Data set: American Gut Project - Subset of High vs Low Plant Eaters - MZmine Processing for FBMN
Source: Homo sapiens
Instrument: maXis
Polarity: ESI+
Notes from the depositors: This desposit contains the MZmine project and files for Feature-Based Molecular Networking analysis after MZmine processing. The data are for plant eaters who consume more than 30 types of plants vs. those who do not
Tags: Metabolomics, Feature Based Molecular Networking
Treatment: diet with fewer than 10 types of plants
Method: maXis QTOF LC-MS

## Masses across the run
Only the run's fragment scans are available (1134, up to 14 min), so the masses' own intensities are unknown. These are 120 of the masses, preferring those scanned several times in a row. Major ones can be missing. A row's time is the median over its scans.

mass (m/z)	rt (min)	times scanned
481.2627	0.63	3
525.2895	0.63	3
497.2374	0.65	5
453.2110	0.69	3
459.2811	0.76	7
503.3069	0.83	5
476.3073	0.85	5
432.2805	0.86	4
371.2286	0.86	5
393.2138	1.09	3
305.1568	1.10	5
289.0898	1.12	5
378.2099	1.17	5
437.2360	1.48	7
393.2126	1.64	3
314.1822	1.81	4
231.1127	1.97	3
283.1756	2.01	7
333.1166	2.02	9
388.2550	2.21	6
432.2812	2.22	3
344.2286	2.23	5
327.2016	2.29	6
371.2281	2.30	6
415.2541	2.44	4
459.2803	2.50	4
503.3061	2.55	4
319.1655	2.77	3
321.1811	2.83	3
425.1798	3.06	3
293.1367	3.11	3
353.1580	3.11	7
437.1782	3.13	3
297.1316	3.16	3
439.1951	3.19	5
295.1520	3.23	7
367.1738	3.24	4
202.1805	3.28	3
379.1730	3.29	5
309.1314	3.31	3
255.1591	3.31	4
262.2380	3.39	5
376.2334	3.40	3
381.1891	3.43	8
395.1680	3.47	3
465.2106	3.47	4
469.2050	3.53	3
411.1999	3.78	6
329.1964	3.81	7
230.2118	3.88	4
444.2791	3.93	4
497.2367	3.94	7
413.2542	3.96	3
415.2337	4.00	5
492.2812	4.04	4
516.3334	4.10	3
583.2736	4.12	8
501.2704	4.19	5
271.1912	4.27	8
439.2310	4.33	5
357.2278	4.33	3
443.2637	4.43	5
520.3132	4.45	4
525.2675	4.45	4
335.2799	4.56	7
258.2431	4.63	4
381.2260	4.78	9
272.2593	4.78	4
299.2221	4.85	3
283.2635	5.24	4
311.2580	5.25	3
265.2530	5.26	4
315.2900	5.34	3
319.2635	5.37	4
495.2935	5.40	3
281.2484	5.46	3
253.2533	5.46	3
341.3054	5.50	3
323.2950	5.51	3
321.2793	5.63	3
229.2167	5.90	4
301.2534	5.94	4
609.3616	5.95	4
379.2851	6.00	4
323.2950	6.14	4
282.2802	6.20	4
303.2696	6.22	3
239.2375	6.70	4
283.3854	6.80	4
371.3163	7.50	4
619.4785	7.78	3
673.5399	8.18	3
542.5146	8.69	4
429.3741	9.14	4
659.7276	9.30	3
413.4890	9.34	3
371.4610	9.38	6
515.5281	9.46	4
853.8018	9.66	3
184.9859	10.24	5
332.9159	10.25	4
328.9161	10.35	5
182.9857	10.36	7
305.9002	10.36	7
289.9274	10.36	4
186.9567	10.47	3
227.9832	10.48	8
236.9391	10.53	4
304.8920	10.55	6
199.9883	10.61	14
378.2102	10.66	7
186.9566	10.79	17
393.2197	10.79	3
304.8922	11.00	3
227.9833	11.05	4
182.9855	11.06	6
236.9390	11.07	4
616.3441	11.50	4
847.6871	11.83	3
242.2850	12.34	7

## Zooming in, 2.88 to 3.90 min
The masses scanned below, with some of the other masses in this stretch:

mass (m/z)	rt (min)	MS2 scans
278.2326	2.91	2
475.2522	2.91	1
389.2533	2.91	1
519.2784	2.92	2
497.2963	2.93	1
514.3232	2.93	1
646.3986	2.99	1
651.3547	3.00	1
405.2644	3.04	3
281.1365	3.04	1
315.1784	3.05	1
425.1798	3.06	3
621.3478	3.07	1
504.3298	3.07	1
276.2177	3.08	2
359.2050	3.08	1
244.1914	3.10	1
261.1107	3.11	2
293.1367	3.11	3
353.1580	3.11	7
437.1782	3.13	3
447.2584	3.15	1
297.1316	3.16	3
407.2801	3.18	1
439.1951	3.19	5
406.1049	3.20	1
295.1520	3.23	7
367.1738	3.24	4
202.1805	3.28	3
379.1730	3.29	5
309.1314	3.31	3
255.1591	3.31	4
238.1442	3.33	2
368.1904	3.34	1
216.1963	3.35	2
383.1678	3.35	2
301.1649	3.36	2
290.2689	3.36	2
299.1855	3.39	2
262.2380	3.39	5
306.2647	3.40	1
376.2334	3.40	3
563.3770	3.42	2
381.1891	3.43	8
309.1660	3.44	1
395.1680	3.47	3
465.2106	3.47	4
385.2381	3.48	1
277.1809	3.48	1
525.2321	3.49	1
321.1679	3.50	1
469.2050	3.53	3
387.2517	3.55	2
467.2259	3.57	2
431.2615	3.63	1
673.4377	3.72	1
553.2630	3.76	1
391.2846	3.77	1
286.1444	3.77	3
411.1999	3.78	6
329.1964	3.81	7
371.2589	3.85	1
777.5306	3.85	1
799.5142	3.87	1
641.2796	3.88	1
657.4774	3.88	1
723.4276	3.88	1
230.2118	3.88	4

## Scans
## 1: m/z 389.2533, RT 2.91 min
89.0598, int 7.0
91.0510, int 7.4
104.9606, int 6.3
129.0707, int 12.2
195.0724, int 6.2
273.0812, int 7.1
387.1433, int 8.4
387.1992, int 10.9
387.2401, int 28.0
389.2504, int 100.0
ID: By mass alone: 89.0598 C4H9O2+. Possible markers: 89.0598 (polyethylene glycol unit). Formula: undetermined. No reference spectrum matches.

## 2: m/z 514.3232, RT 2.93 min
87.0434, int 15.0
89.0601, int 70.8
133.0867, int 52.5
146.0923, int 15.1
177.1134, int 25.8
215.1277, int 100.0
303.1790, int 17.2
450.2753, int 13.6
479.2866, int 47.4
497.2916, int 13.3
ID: Composition C23H48NO11+; not identified further.
Assigned peaks:
- 497.2916 = C23H45O11+ loss of NH3
- 479.2866 = C23H43O10+ loss of H2O + NH3
- 215.1277 = C11H19O4+
- 177.1134 = C11H15NO+•
- 89.0601 = C4H9O2+
- 87.0434 = C4H7O2+

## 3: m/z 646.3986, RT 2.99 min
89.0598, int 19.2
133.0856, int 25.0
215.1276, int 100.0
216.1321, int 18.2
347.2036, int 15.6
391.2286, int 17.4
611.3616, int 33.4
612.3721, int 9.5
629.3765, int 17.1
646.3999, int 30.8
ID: C29H60NO14+; most likely C29H56O14 as [M+NH4]+. No structure assigned.
Possible structures for C29H56O14 [M+NH4]+ (probability):
- O=C(O)CCCCCCCC(=O)OCCOCCOCCOCCOCCOCCOCCOCCOCCOCCO (in silico) (18%)
- other (82%)
Assigned peaks:
- 646.3999 = precursor
- 629.3765 = C29H57O14+ loss of NH3
- 611.3616 = C29H55O13+ loss of H2O + NH3
- 347.2036 = C17H31O7+
- 215.1276 = C11H19O4+
- 133.0856 = C6H13O3+
- 89.0598 = C4H9O2+

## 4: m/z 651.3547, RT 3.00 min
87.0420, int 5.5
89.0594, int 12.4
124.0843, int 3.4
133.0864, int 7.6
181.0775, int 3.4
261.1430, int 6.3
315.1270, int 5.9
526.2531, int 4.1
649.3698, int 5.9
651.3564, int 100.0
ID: Appears at about the same time as scan 3, and together they fit one molecule, C29H56O14, as [M+NH4]+ there and [M+Na]+ here. That would make the ion C29H56NaO14+.

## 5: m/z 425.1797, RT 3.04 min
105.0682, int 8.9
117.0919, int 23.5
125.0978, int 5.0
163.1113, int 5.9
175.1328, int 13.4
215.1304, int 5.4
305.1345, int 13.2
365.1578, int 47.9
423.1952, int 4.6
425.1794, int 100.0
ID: Best ion formula, uncertain: C19H30NaO9+. A better scan would help confirm this.
Assigned peaks:
- 425.1794 = precursor
- 305.1345 = C15H22NaO5+
- 175.1328 = C9H19O3+
- 163.1113 = C11H15O+

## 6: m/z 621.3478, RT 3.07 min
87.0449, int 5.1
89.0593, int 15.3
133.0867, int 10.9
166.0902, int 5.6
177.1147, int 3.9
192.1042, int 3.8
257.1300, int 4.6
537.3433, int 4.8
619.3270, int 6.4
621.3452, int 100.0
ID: By mass alone: 89.0593 C4H9O2+, 87.0449 C4H7O2+. Possible markers: 89.0593 (polyethylene glycol unit). Formula: undetermined. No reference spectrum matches.

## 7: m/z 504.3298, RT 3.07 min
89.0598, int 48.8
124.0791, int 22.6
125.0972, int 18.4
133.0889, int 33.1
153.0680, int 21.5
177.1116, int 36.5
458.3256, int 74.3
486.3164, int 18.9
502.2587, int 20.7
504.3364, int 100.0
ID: Losses from the precursor: CH2O2 to 458.3256. By mass alone: 89.0598 C4H9O2+. Possible markers: 89.0598 (polyethylene glycol unit). Formula candidates: C27H47NNaO6+ 0.09. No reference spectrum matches.

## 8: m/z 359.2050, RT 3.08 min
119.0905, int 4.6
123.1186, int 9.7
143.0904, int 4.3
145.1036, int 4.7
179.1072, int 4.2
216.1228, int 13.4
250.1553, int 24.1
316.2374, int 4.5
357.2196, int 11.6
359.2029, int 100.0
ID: Formula: undetermined. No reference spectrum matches.

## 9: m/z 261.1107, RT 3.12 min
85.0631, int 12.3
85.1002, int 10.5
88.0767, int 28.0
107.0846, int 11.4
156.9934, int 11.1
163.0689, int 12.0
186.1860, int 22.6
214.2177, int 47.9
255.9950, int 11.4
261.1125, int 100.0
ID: By mass alone: 107.0846 C8H11+, 85.1002 C6H13+. Formula: undetermined. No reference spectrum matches.

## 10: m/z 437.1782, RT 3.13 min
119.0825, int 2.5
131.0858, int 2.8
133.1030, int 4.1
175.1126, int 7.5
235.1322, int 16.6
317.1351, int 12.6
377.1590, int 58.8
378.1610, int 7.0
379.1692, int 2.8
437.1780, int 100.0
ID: C20H30NaO9+; most likely C20H30O9 as [M+Na]+. No structure assigned.
Possible structures for C20H30O9 [M+Na]+ (probability):
- C=C(CCOC(C)=O)CC1CC(OC(C)=O)C(OC(C)=O)C(CCOC(C)=O)O1 (11%)
- CC(=O)OC(C)CC(CC(CC1CC2CC(CC(=O)O2)O1)OC(C)=O)OC(C)=O (in silico) (9%)
- CC(=O)OC(C)CC(CC(CC1CC(OC(C)=O)C=CO1)OC(C)=O)OC(C)=O (in silico) (5%)
- C=CC(CC(COC(C)=O)OC(C)=O)OC(C=C)CC(COC(C)=O)OC(C)=O (4%)
- other (71%)
Assigned peaks:
- 437.1780 = precursor
- 377.1590 = C20H25O7+
- 317.1351 = C16H22NaO5+
- 235.1322 = C14H19O3+
- 131.0858 = C10H11+

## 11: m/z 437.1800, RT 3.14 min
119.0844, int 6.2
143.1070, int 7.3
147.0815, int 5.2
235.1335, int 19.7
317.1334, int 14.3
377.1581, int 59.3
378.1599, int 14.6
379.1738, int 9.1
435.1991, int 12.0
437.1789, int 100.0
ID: C20H30NaO9+; most likely C20H30O9 as [M+Na]+. No structure assigned. Class: Carboxylic acids and derivatives.
Possible structures for C20H30O9 [M+Na]+ (probability):
- C=C(CCOC(C)=O)CC1CC(OC(C)=O)C(OC(C)=O)C(CCOC(C)=O)O1 (11%)
- CC(=O)OC(C)CC(CC(CC1CC2CC(CC(=O)O2)O1)OC(C)=O)OC(C)=O (in silico) (9%)
- CC(=O)OC(C)CC(CC(CC1CC(OC(C)=O)C=CO1)OC(C)=O)OC(C)=O (in silico) (5%)
- C=CC(CC(COC(C)=O)OC(C)=O)OC(C=C)CC(COC(C)=O)OC(C)=O (4%)
- other (71%)
Assigned peaks:
- 437.1789 = precursor
- 317.1334 = C16H22NaO5+
- 235.1335 = C14H19O3+
- 143.1070 = C8H15O2+
- 119.0844 = C9H11+

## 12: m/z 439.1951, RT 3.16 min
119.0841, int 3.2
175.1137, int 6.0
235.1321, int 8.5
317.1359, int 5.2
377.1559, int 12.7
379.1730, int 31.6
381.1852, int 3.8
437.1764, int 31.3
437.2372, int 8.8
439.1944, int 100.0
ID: C20H32NaO9+; most likely C20H32O9 as [M+Na]+. No structure assigned.
Assigned peaks:
- 439.1944 = precursor
- 379.1730 = C18H28NaO7+ loss of C2H4O2
- 377.1559 = C18H26NaO7+ loss of C2H6O2
- 235.1321 = C14H19O3+

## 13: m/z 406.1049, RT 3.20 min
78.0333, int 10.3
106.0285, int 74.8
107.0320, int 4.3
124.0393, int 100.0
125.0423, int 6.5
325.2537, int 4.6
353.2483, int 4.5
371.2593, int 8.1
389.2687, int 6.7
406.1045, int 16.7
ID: Level 4: C16H18F3N3O4S | [M+H]+.
Assigned peaks:
- 406.1045 = precursor
- 106.0285 = C6H4NO+
- 78.0333 = C5H4N+

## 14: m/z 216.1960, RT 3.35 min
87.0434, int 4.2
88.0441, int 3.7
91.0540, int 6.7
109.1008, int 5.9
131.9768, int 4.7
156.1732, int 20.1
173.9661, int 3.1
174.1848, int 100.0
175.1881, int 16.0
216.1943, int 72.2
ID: C12H26NO2+; most likely C12H25NO2 as [M+H]+. No structure assigned. Class: Carboxylic acids and derivatives.
Possible structures for C12H25NO2 [M+H]+ (probability):
- CCCCCCCCN(CCO)C(C)=O (in silico) (20%)
- other (80%)
Assigned peaks:
- 216.1943 = precursor
- 174.1848 = C10H24NO+ loss of C2H2O
- 109.1008 = C8H13+
- 91.0540 = C7H7+
- 87.0434 = C4H7O2+

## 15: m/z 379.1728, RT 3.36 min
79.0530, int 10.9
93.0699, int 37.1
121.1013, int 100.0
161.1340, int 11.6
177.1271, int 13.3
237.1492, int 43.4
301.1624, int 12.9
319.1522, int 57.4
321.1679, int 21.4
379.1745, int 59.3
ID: C18H28NaO7+; most likely C18H28O7 as [M+Na]+. No structure assigned.
Assigned peaks:
- 379.1745 = precursor
- 237.1492 = C14H21O3+
- 177.1271 = C12H17O+
- 121.1013 = C9H13+
- 93.0699 = C7H9+

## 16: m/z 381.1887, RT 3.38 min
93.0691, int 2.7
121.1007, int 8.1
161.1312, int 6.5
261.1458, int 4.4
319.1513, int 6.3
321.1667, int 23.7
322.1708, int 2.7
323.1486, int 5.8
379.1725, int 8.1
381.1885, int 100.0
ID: C18H30NaO7+; most likely C18H30O7 as [M+Na]+. No structure assigned.
Possible structures for C18H30O7 [M+Na]+ (probability):
- 2-[6-(2,4-diacetyloxybutyl)-3-methyloxan-2-yl]ethyl acetate, CC(=O)OCCC(CC1CCC(C)C(CCOC(C)=O)O1)OC(C)=O (16%)
- other (84%)
Assigned peaks:
- 381.1885 = precursor
- 321.1667 = C16H26NaO5+ loss of C2H4O2
- 319.1513 = C16H24NaO5+ loss of C2H6O2
- 261.1458 = C14H22NaO3+
- 161.1312 = C12H17+
- 121.1007 = C9H13+
- 93.0691 = C7H9+

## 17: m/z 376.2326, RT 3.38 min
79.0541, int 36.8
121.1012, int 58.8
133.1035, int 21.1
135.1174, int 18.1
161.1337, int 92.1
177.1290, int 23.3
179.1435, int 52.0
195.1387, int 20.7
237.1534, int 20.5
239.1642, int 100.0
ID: Comes out with scan 16, and the two masses fit one molecule, C18H30O7, as [M+Na]+ there and [M+NH4]+ here. The ion is then C18H34NO7+.
Assigned peaks:
- 239.1642 = C14H23O3+
- 195.1387 = C12H19O2+
- 179.1435 = C12H19O+
- 135.1174 = C10H15+
- 121.1012 = C9H13+
- 79.0541 = C6H7+

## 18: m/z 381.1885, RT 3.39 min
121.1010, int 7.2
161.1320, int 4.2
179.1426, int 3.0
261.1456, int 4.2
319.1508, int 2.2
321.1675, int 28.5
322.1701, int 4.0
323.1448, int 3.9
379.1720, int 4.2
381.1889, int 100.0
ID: C18H30NaO7+; most likely C18H30O7 as [M+Na]+. No structure assigned.
Possible structures for C18H30O7 [M+Na]+ (probability):
- 2-[6-(2,4-diacetyloxybutyl)-3-methyloxan-2-yl]ethyl acetate, CC(=O)OCCC(CC1CCC(C)C(CCOC(C)=O)O1)OC(C)=O (16%)
- other (84%)
Assigned peaks:
- 381.1889 = precursor
- 323.1448 = C15H24NaO6+ loss of C3H6O
- 321.1675 = C16H26NaO5+ loss of C2H4O2
- 319.1508 = C16H24NaO5+ loss of C2H6O2
- 261.1456 = C14H22NaO3+
- 179.1426 = C12H19O+
- 161.1320 = C12H17+
- 121.1010 = C9H13+

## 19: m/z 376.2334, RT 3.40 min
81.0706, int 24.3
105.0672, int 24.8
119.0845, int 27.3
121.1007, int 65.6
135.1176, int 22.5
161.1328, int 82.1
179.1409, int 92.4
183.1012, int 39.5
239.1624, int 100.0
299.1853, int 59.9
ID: Comes out with scan 16, and the two masses fit one molecule, C18H30O7, as [M+Na]+ there and [M+NH4]+ here. So this ion is probably C18H34NO7+.
Assigned peaks:
- 299.1853 = C16H27O5+ loss of C2H7NO2
- 239.1624 = C14H23O3+
- 183.1012 = C10H15O3+
- 161.1328 = C12H17+
- 135.1176 = C10H15+
- 121.1007 = C9H13+
- 119.0845 = C9H11+
- 81.0706 = C6H9+

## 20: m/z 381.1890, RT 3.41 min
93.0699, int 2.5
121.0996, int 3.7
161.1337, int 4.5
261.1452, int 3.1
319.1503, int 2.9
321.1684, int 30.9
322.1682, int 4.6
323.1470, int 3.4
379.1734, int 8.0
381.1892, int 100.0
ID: C18H30NaO7+; most likely C18H30O7 as [M+Na]+. No structure assigned. Class: Carboxylic acids and derivatives.
Possible structures for C18H30O7 [M+Na]+ (probability):
- 2-[6-(2,4-diacetyloxybutyl)-3-methyloxan-2-yl]ethyl acetate, CC(=O)OCCC(CC1CCC(C)C(CCOC(C)=O)O1)OC(C)=O (19%)
- other (81%)
Assigned peaks:
- 381.1892 = precursor
- 319.1503 = C16H24NaO5+ loss of C2H6O2
- 261.1452 = C14H22NaO3+
- 93.0699 = C7H9+

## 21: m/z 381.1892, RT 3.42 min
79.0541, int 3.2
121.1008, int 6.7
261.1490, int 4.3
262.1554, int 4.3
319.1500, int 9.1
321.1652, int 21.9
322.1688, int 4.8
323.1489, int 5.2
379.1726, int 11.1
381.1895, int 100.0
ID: C18H30NaO7+; most likely C18H30O7 as [M+Na]+. No structure assigned.
Possible structures for C18H30O7 [M+Na]+ (probability):
- 2-[6-(2,4-diacetyloxybutyl)-3-methyloxan-2-yl]ethyl acetate, CC(=O)OCCC(CC1CCC(C)C(CCOC(C)=O)O1)OC(C)=O (15%)
- other (85%)
Assigned peaks:
- 381.1895 = precursor
- 321.1652 = C16H26NaO5+ loss of C2H4O2
- 319.1500 = C16H24NaO5+ loss of C2H6O2
- 262.1554 = C16H22O3+•
- 261.1490 = C16H21O3+
- 121.1008 = C9H13+
- 79.0541 = C6H7+

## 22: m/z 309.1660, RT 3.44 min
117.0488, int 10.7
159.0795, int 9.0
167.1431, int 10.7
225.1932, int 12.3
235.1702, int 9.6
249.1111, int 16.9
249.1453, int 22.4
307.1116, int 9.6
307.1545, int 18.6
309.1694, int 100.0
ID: Losses from the precursor: C2H4O2 to 249.1453. By mass alone: 167.1431 C11H19O+. Formula: undetermined. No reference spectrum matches.

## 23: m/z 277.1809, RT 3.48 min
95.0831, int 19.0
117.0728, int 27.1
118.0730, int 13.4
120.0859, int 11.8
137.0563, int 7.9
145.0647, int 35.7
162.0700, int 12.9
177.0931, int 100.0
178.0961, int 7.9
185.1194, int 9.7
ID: Best ion formula, uncertain: C17H25O3+. A better scan would help confirm this. Some main peaks are unassigned, so the spectrum may be mixed.

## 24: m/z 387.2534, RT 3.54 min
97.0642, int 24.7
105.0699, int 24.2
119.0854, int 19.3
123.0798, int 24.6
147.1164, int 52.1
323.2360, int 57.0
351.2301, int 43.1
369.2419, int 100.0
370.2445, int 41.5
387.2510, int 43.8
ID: C24H35O4+; most likely C24H34O4 as [M+H]+. No structure assigned.
Possible structures for C24H34O4 [M+H]+ (probability):
- 3,12-Dioxochol-4-en-24-oic Acid, CC(CCC(=O)O)C1CCC2C3CCC4=CC(=O)CCC4(C)C3CC(=O)C12C (40%)
- CC12CCC(=O)C=C1CCC1C2CCC2(C)C1C1CCC1C2(O)CCC(=O)O (3%)
- other (57%)
Assigned peaks:
- 387.2510 = precursor
- 369.2419 = C24H33O3+ loss of H2O
- 351.2301 = C24H31O2+ loss of 2 H2O
- 323.2360 = C23H31O+ loss of CH2O2 + H2O
- 147.1164 = C11H15+
- 123.0798 = C8H11O+
- 119.0854 = C9H11+
- 105.0699 = C8H9+
- 97.0642 = C6H9O+

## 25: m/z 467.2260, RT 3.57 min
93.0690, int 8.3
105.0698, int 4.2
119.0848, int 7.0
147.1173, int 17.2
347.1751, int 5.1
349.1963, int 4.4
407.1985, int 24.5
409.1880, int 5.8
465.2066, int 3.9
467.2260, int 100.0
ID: By mass alone: 147.1173 C11H15+, 119.0848 C9H11+, 105.0698 C8H9+, 93.0690 C7H9+. Formula: undetermined. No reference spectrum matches.

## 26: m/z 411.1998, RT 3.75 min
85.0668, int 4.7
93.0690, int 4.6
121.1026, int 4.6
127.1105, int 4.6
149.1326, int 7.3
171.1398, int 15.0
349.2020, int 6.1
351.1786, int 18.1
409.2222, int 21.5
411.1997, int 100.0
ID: Composition C19H32NaO8+; not identified further. A better scan would help confirm this.

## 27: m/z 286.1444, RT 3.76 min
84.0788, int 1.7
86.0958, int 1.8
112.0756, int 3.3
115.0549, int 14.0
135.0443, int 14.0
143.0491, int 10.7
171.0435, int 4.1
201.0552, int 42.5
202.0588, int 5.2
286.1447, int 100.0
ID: Level 3: C17H19NO3 | [M+H]+ | Piperine or isomer | O=C(C=CC=Cc1ccc2c(c1)OCO2)N1CCCCC1.
Assigned peaks:
- 286.1447 = precursor
- 201.0552 = C12H9O3+ loss of C5H11N
- 171.0435 = C11H7O2+
- 143.0491 = C10H7O+
- 135.0443 = C8H7O2+
- 115.0549 = C9H7+
- 112.0756 = C6H10NO+
- 86.0958 = C5H12N+

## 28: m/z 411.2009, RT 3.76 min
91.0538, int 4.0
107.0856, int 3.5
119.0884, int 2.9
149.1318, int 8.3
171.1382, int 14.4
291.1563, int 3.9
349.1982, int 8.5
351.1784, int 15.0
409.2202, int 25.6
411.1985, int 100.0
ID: C19H32NaO8+; most likely C19H32O8 as [M+Na]+. No structure assigned. A better scan would help confirm this.
Assigned peaks:
- 411.1985 = precursor
- 349.1982 = C18H30NaO5+ loss of CH2O3
- 291.1563 = C15H24NaO4+
- 171.1382 = C10H19O2+
- 149.1318 = C11H17+
- 107.0856 = C8H11+
- 91.0538 = C7H7+

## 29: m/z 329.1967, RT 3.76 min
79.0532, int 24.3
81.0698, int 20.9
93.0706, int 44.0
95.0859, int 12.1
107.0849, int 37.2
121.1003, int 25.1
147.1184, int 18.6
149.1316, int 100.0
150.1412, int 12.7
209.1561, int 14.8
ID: C17H29O6+; most likely C17H28O6 as [M+H]+. No structure assigned. A better scan would help confirm this.
Assigned peaks:
- 149.1316 = C11H17+
- 121.1003 = C9H13+
- 107.0849 = C8H11+
- 95.0859 = C7H11+
- 93.0706 = C7H9+
- 81.0698 = C6H9+
- 79.0532 = C6H7+

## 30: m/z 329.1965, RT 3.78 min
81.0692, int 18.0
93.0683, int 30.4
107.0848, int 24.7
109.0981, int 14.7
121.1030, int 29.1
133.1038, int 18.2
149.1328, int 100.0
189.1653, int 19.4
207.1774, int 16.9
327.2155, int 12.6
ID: Composition C17H29O6+; not identified further. A better scan would help confirm this.

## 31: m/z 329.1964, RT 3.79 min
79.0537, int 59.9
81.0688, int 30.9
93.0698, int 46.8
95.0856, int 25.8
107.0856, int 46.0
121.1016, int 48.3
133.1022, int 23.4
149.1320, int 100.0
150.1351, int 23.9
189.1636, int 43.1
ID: C17H29O6+; most likely C17H28O6 as [M+H]+. No structure assigned. A better scan would help confirm this.
Assigned peaks:
- 189.1636 = C14H21+
- 149.1320 = C11H17+
- 121.1016 = C9H13+
- 107.0856 = C8H11+
- 95.0856 = C7H11+
- 93.0698 = C7H9+
- 81.0688 = C6H9+
- 79.0537 = C6H7+

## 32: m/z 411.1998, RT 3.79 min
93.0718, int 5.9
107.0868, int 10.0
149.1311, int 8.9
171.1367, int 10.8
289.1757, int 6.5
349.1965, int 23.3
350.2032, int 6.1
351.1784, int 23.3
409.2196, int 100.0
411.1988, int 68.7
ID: C19H32NaO8+; most likely C19H32O8 as [M+Na]+. No structure assigned.

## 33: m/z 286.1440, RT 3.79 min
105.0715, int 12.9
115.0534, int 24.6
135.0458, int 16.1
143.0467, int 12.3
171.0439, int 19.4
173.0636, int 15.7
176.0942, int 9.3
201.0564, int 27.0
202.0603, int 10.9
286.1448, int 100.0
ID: Composition C17H20NO3+; not identified further.

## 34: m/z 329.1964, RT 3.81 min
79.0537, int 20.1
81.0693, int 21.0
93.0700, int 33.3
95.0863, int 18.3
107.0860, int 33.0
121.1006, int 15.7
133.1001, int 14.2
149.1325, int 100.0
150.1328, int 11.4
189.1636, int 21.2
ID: C17H29O6+; most likely C17H28O6 as [M+H]+. No structure assigned. Class: Carboxylic acids and derivatives.
Assigned peaks:
- 189.1636 = C14H21+
- 149.1325 = C11H17+
- 133.1001 = C10H13+
- 121.1006 = C9H13+
- 107.0860 = C8H11+
- 95.0863 = C7H11+
- 93.0700 = C7H9+
- 81.0693 = C6H9+
- 79.0537 = C6H7+

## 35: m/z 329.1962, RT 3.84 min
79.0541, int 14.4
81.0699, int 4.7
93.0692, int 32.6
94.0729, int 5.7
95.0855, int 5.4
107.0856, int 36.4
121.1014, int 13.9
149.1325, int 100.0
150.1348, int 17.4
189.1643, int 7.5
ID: C17H29O6+; most likely C17H28O6 as [M+H]+. No structure assigned.
Assigned peaks:
- 189.1643 = C14H21+
- 149.1325 = C11H17+
- 121.1014 = C9H13+
- 107.0856 = C8H11+
- 95.0855 = C7H11+
- 93.0692 = C7H9+
- 81.0699 = C6H9+
- 79.0541 = C6H7+

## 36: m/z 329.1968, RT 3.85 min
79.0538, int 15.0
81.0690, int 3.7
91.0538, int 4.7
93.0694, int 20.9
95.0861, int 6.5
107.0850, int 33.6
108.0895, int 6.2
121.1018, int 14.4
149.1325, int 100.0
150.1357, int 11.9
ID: C17H29O6+; most likely C17H28O6 as [M+H]+. No structure assigned.
Assigned peaks:
- 149.1325 = C11H17+
- 121.1018 = C9H13+
- 107.0850 = C8H11+
- 95.0861 = C7H11+
- 93.0694 = C7H9+
- 91.0538 = C7H7+
- 79.0538 = C6H7+

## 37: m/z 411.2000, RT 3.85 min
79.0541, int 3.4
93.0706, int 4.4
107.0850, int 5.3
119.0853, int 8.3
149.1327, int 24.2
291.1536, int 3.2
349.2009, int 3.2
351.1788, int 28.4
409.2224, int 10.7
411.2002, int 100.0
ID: C19H32NaO8+; most likely C19H32O8 as [M+Na]+. No structure assigned. Class: Carboxylic acids and derivatives.
Assigned peaks:
- 411.2002 = precursor
- 149.1327 = C11H17+
- 119.0853 = C9H11+
- 107.0850 = C8H11+
- 93.0706 = C7H9+
- 79.0541 = C6H7+

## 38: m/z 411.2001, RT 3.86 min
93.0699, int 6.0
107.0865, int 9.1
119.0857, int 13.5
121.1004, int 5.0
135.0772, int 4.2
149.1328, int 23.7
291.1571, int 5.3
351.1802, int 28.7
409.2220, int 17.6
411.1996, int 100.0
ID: C19H32NaO8+; most likely C19H32O8 as [M+Na]+. No structure assigned.
Assigned peaks:
- 411.1996 = precursor
- 351.1802 = C19H27O6+
- 149.1328 = C11H17+
- 135.0772 = C7H12NaO+
- 121.1004 = C9H13+
- 119.0857 = C9H11+
- 93.0699 = C7H9+

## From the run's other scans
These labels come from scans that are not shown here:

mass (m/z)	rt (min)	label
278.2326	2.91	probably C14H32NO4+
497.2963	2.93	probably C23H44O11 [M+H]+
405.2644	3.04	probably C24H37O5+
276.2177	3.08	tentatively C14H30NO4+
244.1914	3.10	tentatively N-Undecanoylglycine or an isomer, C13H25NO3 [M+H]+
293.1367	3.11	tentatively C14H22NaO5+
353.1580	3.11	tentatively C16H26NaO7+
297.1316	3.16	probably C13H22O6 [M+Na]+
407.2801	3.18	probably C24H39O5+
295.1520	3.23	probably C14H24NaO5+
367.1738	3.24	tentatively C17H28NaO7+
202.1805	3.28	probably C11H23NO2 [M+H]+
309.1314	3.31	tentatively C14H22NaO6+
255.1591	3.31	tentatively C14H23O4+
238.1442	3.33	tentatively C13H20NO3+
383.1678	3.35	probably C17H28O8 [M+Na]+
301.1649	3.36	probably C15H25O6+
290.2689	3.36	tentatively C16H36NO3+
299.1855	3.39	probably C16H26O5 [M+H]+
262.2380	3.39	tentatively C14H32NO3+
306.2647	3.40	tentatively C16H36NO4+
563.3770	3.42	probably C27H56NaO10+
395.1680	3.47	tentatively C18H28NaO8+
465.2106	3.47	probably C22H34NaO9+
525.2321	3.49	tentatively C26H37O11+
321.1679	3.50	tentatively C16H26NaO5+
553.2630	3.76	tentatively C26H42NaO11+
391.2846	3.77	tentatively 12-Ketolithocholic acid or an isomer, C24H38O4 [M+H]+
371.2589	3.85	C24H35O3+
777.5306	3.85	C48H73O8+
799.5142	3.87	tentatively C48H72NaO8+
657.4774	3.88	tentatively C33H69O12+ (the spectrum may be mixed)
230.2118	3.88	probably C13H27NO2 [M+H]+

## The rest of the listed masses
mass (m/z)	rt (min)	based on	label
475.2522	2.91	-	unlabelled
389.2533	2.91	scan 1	unlabelled
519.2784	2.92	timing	probably [M+Na]+ of the molecule that gives 497.2963 (C23H44O11)
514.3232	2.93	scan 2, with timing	probably [M+NH4]+ of the molecule that gives 497.2963 (C23H44O11)
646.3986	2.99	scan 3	probably C29H56O14 [M+NH4]+
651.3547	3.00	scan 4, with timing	probably [M+Na]+ of the molecule that gives 646.3986 (C29H56O14)
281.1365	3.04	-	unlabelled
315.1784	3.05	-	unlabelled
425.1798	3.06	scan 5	tentatively C19H30NaO9+
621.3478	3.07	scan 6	unlabelled
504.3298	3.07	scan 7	unlabelled
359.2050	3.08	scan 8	unlabelled
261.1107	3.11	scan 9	unlabelled
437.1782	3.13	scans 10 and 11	probably C20H30O9 [M+Na]+
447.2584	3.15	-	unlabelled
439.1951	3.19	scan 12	probably C20H32O9 [M+Na]+
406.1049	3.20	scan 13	probably C16H18F3N3O4S [M+H]+
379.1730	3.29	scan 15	probably C18H28O7 [M+Na]+
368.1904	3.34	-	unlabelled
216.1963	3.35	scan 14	probably C12H25NO2 [M+H]+
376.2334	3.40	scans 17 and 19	probably C18H30O7 [M+NH4]+
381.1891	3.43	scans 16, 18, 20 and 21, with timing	probably [M+Na]+ of the molecule that gives 376.2334 (C18H30O7)
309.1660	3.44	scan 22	unlabelled
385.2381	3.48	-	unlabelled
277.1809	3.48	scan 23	tentatively C17H25O3+ (the spectrum may be mixed)
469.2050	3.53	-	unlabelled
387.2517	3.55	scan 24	probably C24H34O4 [M+H]+
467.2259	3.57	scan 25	unlabelled
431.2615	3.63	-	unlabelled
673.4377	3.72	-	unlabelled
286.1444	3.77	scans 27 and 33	tentatively Piperine or an isomer, C17H19NO3 [M+H]+
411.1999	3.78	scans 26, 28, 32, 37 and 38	probably C19H32O8 [M+Na]+
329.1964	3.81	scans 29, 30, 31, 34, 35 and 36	probably C17H28O6 [M+H]+
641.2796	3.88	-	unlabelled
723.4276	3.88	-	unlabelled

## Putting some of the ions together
- At 2.93 min, 3 masses probably come from one molecule, C23H44O11: 497.2963 [M+H]+, 519.2784 [M+Na]+ and 514.3232 [M+NH4]+.
- At 2.99 min, 2 masses probably come from one molecule, C29H56O14: 646.3986 [M+NH4]+ and 651.3547 [M+Na]+.
- At 3.40 min, 2 masses probably come from one molecule, C18H30O7: 376.2334 [M+NH4]+ and 381.1891 [M+Na]+.